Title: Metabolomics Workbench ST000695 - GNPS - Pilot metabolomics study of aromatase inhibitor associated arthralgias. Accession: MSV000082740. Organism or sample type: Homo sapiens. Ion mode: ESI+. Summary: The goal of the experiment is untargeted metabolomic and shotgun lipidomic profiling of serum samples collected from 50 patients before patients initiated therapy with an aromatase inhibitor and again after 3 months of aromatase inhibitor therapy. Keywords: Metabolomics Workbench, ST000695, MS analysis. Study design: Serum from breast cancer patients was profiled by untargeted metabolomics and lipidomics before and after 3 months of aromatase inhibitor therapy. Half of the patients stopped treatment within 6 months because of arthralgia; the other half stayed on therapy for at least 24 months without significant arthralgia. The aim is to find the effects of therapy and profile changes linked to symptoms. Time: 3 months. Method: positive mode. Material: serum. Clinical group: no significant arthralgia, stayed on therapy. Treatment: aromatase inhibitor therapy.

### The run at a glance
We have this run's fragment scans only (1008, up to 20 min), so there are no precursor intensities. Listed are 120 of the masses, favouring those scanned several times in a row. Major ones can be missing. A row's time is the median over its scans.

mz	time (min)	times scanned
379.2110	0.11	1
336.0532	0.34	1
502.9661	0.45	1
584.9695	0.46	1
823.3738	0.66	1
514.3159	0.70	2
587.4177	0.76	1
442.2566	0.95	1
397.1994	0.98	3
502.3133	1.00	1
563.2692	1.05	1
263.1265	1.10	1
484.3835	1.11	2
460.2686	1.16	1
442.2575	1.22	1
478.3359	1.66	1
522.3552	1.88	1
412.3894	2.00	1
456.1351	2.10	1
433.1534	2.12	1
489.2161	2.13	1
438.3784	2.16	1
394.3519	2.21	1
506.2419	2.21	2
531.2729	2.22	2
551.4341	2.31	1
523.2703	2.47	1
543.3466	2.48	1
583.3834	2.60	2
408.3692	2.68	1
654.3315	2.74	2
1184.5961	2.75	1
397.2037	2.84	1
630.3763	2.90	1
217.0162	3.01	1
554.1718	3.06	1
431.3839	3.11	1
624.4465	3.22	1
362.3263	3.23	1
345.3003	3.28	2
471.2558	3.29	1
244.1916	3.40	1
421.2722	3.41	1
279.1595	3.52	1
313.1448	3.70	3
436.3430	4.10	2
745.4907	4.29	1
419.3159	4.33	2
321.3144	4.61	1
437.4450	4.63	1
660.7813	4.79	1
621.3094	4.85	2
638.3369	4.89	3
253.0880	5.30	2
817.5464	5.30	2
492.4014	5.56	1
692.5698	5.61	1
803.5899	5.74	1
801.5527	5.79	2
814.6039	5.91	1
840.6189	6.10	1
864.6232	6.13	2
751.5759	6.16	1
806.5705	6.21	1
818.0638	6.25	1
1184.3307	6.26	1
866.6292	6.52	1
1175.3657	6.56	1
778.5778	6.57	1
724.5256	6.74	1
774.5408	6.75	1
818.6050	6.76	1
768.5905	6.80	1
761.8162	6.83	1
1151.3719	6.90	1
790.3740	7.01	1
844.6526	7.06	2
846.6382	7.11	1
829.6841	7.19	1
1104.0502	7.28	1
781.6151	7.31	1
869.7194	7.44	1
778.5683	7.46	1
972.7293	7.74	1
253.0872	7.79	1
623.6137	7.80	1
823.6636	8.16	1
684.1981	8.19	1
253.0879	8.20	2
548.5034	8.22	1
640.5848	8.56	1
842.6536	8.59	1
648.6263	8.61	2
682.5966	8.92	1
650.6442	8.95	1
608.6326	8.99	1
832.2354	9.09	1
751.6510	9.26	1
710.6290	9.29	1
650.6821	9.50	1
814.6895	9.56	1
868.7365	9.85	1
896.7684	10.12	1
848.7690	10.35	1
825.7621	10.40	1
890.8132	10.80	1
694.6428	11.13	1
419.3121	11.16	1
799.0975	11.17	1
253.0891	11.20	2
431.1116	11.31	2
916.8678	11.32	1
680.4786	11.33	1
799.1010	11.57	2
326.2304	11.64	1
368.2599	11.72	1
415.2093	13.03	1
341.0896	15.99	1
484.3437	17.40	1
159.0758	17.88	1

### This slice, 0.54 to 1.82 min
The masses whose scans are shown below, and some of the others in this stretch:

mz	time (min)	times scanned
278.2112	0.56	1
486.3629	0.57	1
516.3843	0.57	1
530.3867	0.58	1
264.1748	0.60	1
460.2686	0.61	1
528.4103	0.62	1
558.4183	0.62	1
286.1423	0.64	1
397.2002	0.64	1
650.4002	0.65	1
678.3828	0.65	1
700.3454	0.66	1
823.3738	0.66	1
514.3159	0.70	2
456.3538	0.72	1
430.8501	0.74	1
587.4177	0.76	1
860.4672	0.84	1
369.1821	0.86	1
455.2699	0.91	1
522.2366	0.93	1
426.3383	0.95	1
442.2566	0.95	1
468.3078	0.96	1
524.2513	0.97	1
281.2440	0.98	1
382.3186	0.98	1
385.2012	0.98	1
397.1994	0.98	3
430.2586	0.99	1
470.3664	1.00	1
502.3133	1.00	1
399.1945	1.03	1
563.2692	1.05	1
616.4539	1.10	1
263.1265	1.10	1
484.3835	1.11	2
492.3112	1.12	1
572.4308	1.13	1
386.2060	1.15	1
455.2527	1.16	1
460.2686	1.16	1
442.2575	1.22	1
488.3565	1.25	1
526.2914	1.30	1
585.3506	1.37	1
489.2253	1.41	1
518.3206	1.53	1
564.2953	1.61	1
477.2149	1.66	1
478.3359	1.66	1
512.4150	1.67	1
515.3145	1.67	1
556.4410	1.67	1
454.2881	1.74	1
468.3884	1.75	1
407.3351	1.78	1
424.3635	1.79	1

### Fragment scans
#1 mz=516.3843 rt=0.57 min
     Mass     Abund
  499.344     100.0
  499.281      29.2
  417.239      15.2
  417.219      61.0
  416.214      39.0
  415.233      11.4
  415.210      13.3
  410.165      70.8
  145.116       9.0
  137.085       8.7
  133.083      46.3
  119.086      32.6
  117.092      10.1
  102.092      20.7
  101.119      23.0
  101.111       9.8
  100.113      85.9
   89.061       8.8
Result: Fragments with one fitting formula: 119.086 C9H11+, 102.092 C5H12NO+, 100.113 C6H14N+, 89.061 C4H9O2+. No formula scored well. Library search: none.

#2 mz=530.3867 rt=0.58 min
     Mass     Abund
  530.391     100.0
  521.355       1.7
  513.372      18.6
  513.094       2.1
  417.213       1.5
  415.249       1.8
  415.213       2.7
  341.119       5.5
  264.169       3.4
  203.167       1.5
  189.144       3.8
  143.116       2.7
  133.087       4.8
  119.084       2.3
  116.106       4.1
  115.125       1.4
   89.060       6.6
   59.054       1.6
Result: Fragments with one fitting formula: 133.087 C6H13O3+, 89.060 C4H9O2+. Often a marker: 133.087 (polyethylene glycol unit), 89.060 (polyethylene glycol unit); isomers are possible. No formula scored well. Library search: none.

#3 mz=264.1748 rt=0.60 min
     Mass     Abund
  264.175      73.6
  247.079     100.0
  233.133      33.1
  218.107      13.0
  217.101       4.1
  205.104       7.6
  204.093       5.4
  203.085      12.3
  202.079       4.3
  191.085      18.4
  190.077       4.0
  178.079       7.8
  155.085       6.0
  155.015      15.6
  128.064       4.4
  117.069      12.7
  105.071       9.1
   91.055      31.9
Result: Mass differences fit CH5N to 233.133. Fragments with one fitting formula: 105.071 C8H9+, 91.055 C7H7+. Often a marker: 91.055 (benzyl or tropylium); isomers are possible. No formula scored well. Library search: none.

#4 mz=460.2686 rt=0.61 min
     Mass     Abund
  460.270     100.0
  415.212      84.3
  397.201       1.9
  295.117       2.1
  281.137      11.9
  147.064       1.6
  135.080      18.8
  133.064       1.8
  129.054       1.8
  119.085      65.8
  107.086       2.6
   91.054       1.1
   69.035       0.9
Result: Best ion formula, uncertain: C26H38NO6+.
Peaks:
  460.270 C26H38NO6+ (precursor)
  415.212 C24H31O6+ loss of C2H7N
  281.137 C15H21O5+
  135.080 C9H11O+
  119.085 C9H11+

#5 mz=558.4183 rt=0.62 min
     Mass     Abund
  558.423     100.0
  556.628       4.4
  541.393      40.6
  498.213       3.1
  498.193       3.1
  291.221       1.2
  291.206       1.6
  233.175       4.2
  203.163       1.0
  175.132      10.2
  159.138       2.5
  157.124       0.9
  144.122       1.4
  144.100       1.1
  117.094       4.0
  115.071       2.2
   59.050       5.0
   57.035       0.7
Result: [M+NH4]+ of C27H56O10; probably PPG (9), CC(O)COC(C)COC(C)COC(C)COC(C)COC(C)COC(C)COC(C)COC(C)CO or a near isomer.
Peaks:
  558.423 C27H60NO10+ (precursor)
  541.393 C27H57O10+ loss of NH3
  233.175 C12H25O4+
  175.132 C9H19O3+
  159.138 C9H19O2+
  59.050 C3H7O+
Ranked candidates for C27H56O10 [M+NH4]+:
  PPG (9), CC(O)COC(C)COC(C)COC(C)COC(C)COC(C)COC(C)COC(C)COC(C)CO 0.43
  other 0.57

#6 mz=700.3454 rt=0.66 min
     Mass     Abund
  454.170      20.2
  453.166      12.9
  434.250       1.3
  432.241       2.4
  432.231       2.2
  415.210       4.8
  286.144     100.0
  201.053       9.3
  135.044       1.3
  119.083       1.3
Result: Candidate ion formulas, none certain: C34H55NO12P+, score 0.32. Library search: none.

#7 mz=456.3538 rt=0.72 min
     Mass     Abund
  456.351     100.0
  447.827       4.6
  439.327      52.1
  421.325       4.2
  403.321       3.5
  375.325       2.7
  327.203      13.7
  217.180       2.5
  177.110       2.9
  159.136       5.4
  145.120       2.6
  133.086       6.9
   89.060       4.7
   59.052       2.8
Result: Mass differences fit NH3 to 439.327. Fragments with one fitting formula: 89.060 C4H9O2+. No formula scored well. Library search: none.

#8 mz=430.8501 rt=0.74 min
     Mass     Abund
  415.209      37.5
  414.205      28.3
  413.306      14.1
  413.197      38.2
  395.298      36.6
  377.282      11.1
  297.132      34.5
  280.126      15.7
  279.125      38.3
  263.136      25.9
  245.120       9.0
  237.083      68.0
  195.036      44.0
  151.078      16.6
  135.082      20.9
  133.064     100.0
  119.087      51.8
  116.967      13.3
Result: Fragments with one fitting formula: 119.087 C9H11+. No formula scored well. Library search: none.

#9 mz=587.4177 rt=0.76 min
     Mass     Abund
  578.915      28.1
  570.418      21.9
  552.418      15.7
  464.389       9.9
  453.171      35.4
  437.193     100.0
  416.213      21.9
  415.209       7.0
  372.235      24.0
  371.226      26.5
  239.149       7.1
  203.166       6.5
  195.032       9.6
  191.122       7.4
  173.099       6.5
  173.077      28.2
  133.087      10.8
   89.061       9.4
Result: Fragments with one fitting formula: 89.061 C4H9O2+. No formula scored well. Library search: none.

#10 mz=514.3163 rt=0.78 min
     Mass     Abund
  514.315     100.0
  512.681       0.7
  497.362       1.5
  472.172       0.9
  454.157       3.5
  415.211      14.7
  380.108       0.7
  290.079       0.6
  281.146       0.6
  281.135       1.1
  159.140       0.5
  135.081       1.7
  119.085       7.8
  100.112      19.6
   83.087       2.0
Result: Fragments with one fitting formula: 135.081 C9H11O+, 119.085 C9H11+, 100.112 C6H14N+. Candidate ion formulas, none certain: C30H44NO6+, score 0.37. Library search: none.

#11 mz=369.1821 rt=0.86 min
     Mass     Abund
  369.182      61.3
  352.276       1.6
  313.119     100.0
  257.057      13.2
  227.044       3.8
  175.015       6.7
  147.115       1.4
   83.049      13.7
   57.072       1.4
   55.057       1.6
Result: Best ion formula, uncertain: C21H25N2O4+.
Peaks:
  369.182 C21H25N2O4+ (precursor)
  313.119 C17H17N2O4+ loss of C4H8
  257.057 C13H9N2O4+
  83.049 C5H7O+

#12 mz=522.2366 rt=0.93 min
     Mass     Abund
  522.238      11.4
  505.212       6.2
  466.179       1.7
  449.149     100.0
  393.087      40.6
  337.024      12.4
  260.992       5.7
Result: No formula scored well. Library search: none.

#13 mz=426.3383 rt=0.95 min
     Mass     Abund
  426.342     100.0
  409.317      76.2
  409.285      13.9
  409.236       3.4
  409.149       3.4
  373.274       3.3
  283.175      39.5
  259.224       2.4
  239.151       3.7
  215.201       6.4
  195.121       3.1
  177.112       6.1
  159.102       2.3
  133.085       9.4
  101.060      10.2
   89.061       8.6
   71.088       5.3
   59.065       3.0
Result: Best ion formula, uncertain: C21H48NO7+. This scan alone may not settle the call.
Peaks:
  426.342 C21H48NO7+ (precursor)
  409.317 C21H45O7+ loss of NH3
  283.175 C12H27O7+
  239.151 C10H23O6+
  215.201 C13H27O2+
  177.112 C8H17O4+
  133.085 C6H13O3+
  101.060 C5H9O2+
  89.061 C4H9O2+
Ranked candidates for C21H44O7 [M+NH4]+:
  CCCCCCCCCOCCOCCOCCOCCOCCOCCO 0.33
  other 0.67

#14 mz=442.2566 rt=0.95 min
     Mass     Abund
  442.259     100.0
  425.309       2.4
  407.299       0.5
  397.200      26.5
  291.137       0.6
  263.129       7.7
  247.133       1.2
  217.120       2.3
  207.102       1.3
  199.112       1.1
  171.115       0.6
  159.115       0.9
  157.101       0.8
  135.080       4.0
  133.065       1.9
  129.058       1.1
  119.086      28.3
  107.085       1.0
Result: Best ion formula, uncertain: C26H36NO5+.
Peaks:
  442.259 C26H36NO5+ (precursor)
  397.200 C24H29O5+ loss of C2H7N
  263.129 C15H19O4+
  247.133 C15H19O3+
  207.102 C12H15O3+
  135.080 C9H11O+
  133.065 C9H9O+
  119.086 C9H11+

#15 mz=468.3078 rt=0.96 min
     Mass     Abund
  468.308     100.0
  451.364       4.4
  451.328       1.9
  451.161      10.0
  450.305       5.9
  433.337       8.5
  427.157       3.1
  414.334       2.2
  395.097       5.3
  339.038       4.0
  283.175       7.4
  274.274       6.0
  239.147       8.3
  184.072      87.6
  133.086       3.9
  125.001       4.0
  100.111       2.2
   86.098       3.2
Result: Ion formula C22H47NO7P+; adduct and structure open. Likely class: Glycerophospholipids. This scan alone may not settle the call.
Peaks:
  468.308 C22H47NO7P+ (precursor)
  274.274 C16H36NO2+
  184.072 C5H15NO4P+
  133.086 C6H13O3+

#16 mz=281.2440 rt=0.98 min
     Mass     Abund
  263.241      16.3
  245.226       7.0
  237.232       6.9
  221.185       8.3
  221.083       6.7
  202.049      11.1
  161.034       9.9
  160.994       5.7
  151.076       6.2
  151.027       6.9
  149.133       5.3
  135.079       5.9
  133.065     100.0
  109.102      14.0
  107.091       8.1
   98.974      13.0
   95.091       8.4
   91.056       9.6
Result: No formula scored well. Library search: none.

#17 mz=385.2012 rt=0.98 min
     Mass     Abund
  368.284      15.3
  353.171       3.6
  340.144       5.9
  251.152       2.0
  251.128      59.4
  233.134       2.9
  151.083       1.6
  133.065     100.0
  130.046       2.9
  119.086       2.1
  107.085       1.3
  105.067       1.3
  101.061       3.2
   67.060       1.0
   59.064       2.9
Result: Ion C23H29O5+, likely [M+H]+ of C23H28O5; structure open.
Peaks:
  251.128 C14H19O4+
  133.065 C9H9O+

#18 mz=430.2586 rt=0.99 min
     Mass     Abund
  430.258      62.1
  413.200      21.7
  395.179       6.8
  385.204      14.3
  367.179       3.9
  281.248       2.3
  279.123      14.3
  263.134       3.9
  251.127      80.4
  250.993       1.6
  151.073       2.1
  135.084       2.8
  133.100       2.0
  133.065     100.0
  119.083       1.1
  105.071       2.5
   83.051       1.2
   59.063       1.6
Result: Mass differences fit C2H7N to 385.204. Candidate ion formulas, none certain: C25H36NO5+, score 0.56. Assuming C25H36NO5+: assigned product ions: 385.204 C23H29O5+, 279.123 C15H19O5+, 251.127 C14H19O4+, 133.065 C9H9O+. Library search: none.

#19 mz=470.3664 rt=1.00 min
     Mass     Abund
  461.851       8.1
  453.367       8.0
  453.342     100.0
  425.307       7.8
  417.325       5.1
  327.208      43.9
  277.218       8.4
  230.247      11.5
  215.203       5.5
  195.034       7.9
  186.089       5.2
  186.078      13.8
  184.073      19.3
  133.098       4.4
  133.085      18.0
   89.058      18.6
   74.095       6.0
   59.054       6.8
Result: Mass differences fit NH3 to 453.342. Fragments with one fitting formula: 74.095 C4H12N+. No formula scored well. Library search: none.

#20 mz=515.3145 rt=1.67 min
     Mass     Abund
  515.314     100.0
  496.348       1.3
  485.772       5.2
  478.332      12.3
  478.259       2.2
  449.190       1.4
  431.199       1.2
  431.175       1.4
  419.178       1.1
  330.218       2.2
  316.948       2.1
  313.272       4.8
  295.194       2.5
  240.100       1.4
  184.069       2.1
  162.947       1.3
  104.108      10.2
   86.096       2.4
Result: Fragments with one fitting formula: 104.108 C5H14NO+, 86.096 C5H12N+. Often a marker: 104.108 (choline), 86.096 (leucine or isoleucine immonium); isomers are possible. No formula scored well. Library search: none.

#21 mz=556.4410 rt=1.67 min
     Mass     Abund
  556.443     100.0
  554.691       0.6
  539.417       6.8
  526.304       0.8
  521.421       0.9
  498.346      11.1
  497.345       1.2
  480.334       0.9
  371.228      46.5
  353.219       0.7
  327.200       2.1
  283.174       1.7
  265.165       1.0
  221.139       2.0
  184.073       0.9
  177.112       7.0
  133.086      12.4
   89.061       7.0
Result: Tentatively Octaethylene glycol monododecyl ether, CCCCCCCCCCCCOCCOCCOCCOCCOCCOCCOCCOCCO or a related isomer (C28H58O9, [M+NH4]+). Likely class: Organooxygen compounds.
Peaks:
  556.443 C28H62NO9+ (precursor)
  539.417 C28H59O9+ loss of NH3
  371.228 C16H35O9+
  327.200 C14H31O8+
  221.139 C10H21O5+
  177.112 C8H17O4+
  133.086 C6H13O3+
  89.061 C4H9O2+

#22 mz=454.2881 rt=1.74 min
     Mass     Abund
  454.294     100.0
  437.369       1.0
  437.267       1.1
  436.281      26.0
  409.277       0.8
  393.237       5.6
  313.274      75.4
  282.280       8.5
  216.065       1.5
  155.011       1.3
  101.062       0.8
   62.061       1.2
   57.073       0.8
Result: A weak lead: LPE 16:0, C21H44NO7P, [M+H]+.
Peaks:
  454.294 C21H45NO7P+ (precursor)
  436.281 C21H43NO6P+ loss of H2O
  313.274 C19H37O3+
  282.280 C18H36NO+

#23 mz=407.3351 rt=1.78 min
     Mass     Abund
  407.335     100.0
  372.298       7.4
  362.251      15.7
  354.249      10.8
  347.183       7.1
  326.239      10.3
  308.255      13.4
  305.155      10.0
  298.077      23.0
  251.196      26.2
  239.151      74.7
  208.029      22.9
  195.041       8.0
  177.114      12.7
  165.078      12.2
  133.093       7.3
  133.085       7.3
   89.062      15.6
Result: Ion formula C22H47O6+; adduct and structure open. This scan alone may not settle the call.

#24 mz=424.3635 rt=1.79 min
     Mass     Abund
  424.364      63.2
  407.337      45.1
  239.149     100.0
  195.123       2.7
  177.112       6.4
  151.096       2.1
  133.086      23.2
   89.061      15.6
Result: [M+NH4]+ of C22H46O6; probably Laureth-5, CCCCCCCCCCCCOCCOCCOCCOCCOCCO or a near isomer. Likely class: Organooxygen compounds.
Peaks:
  424.364 C22H50NO6+ (precursor)
  407.337 C22H47O6+ loss of NH3
  239.149 C10H23O6+

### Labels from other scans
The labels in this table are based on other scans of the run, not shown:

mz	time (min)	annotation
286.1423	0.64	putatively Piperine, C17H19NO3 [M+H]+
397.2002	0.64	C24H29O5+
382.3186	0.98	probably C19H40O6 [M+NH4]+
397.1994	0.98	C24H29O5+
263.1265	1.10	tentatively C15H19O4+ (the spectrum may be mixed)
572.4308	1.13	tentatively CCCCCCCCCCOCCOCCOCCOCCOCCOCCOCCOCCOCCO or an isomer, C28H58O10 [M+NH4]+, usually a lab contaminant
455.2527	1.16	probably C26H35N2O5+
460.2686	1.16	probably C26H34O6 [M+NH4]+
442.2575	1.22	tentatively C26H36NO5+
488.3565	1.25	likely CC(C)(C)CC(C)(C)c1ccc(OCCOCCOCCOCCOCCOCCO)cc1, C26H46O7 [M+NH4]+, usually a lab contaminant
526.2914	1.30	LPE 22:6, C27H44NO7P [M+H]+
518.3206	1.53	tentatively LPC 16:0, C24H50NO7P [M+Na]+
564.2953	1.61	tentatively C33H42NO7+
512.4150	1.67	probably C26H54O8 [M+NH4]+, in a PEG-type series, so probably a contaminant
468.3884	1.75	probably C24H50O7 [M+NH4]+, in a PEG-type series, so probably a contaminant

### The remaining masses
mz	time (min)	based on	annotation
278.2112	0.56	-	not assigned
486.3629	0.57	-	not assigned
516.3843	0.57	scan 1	not assigned
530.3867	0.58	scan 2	not assigned
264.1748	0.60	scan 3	not assigned
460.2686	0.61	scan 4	tentatively C26H38NO6+
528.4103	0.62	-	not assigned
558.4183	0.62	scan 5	likely PPG (9) or an isomer, C27H56O10 [M+NH4]+, usually a lab contaminant
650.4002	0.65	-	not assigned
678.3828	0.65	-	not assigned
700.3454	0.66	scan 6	not assigned
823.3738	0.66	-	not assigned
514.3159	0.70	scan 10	not assigned
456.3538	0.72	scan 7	not assigned
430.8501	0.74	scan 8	not assigned
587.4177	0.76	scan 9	not assigned
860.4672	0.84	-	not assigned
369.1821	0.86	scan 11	tentatively C21H25N2O4+
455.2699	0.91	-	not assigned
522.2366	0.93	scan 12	not assigned
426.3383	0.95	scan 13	tentatively C21H48NO7+
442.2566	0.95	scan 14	tentatively C26H36NO5+
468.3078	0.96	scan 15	probably C22H47NO7P+
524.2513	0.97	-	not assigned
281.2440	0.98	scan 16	not assigned
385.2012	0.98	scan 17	probably C23H28O5 [M+H]+
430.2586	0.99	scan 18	not assigned
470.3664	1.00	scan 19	not assigned
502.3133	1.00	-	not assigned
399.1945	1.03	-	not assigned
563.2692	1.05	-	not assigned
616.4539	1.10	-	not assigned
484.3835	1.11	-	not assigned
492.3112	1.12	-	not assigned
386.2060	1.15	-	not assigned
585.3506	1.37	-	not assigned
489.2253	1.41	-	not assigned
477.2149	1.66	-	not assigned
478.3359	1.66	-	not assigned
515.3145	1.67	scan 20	not assigned
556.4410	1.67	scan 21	tentatively Octaethylene glycol monododecyl ether or an isomer, C28H58O9 [M+NH4]+, usually a lab contaminant
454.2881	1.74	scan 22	tentatively LPE 16:0, C21H44NO7P [M+H]+
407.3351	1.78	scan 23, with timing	probably [M+H]+ of the molecule that gives 424.3635 (likely Laureth-5 or an isomer), usually a lab contaminant
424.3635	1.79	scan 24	likely Laureth-5 or an isomer, C22H46O6 [M+NH4]+, usually a lab contaminant

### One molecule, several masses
- At 1.79 min, 2 masses probably come from one molecule, likely Laureth-5 or an isomer (C22H46O6), usually a lab contaminant: 424.3635 [M+NH4]+ and 407.3351 [M+H]+.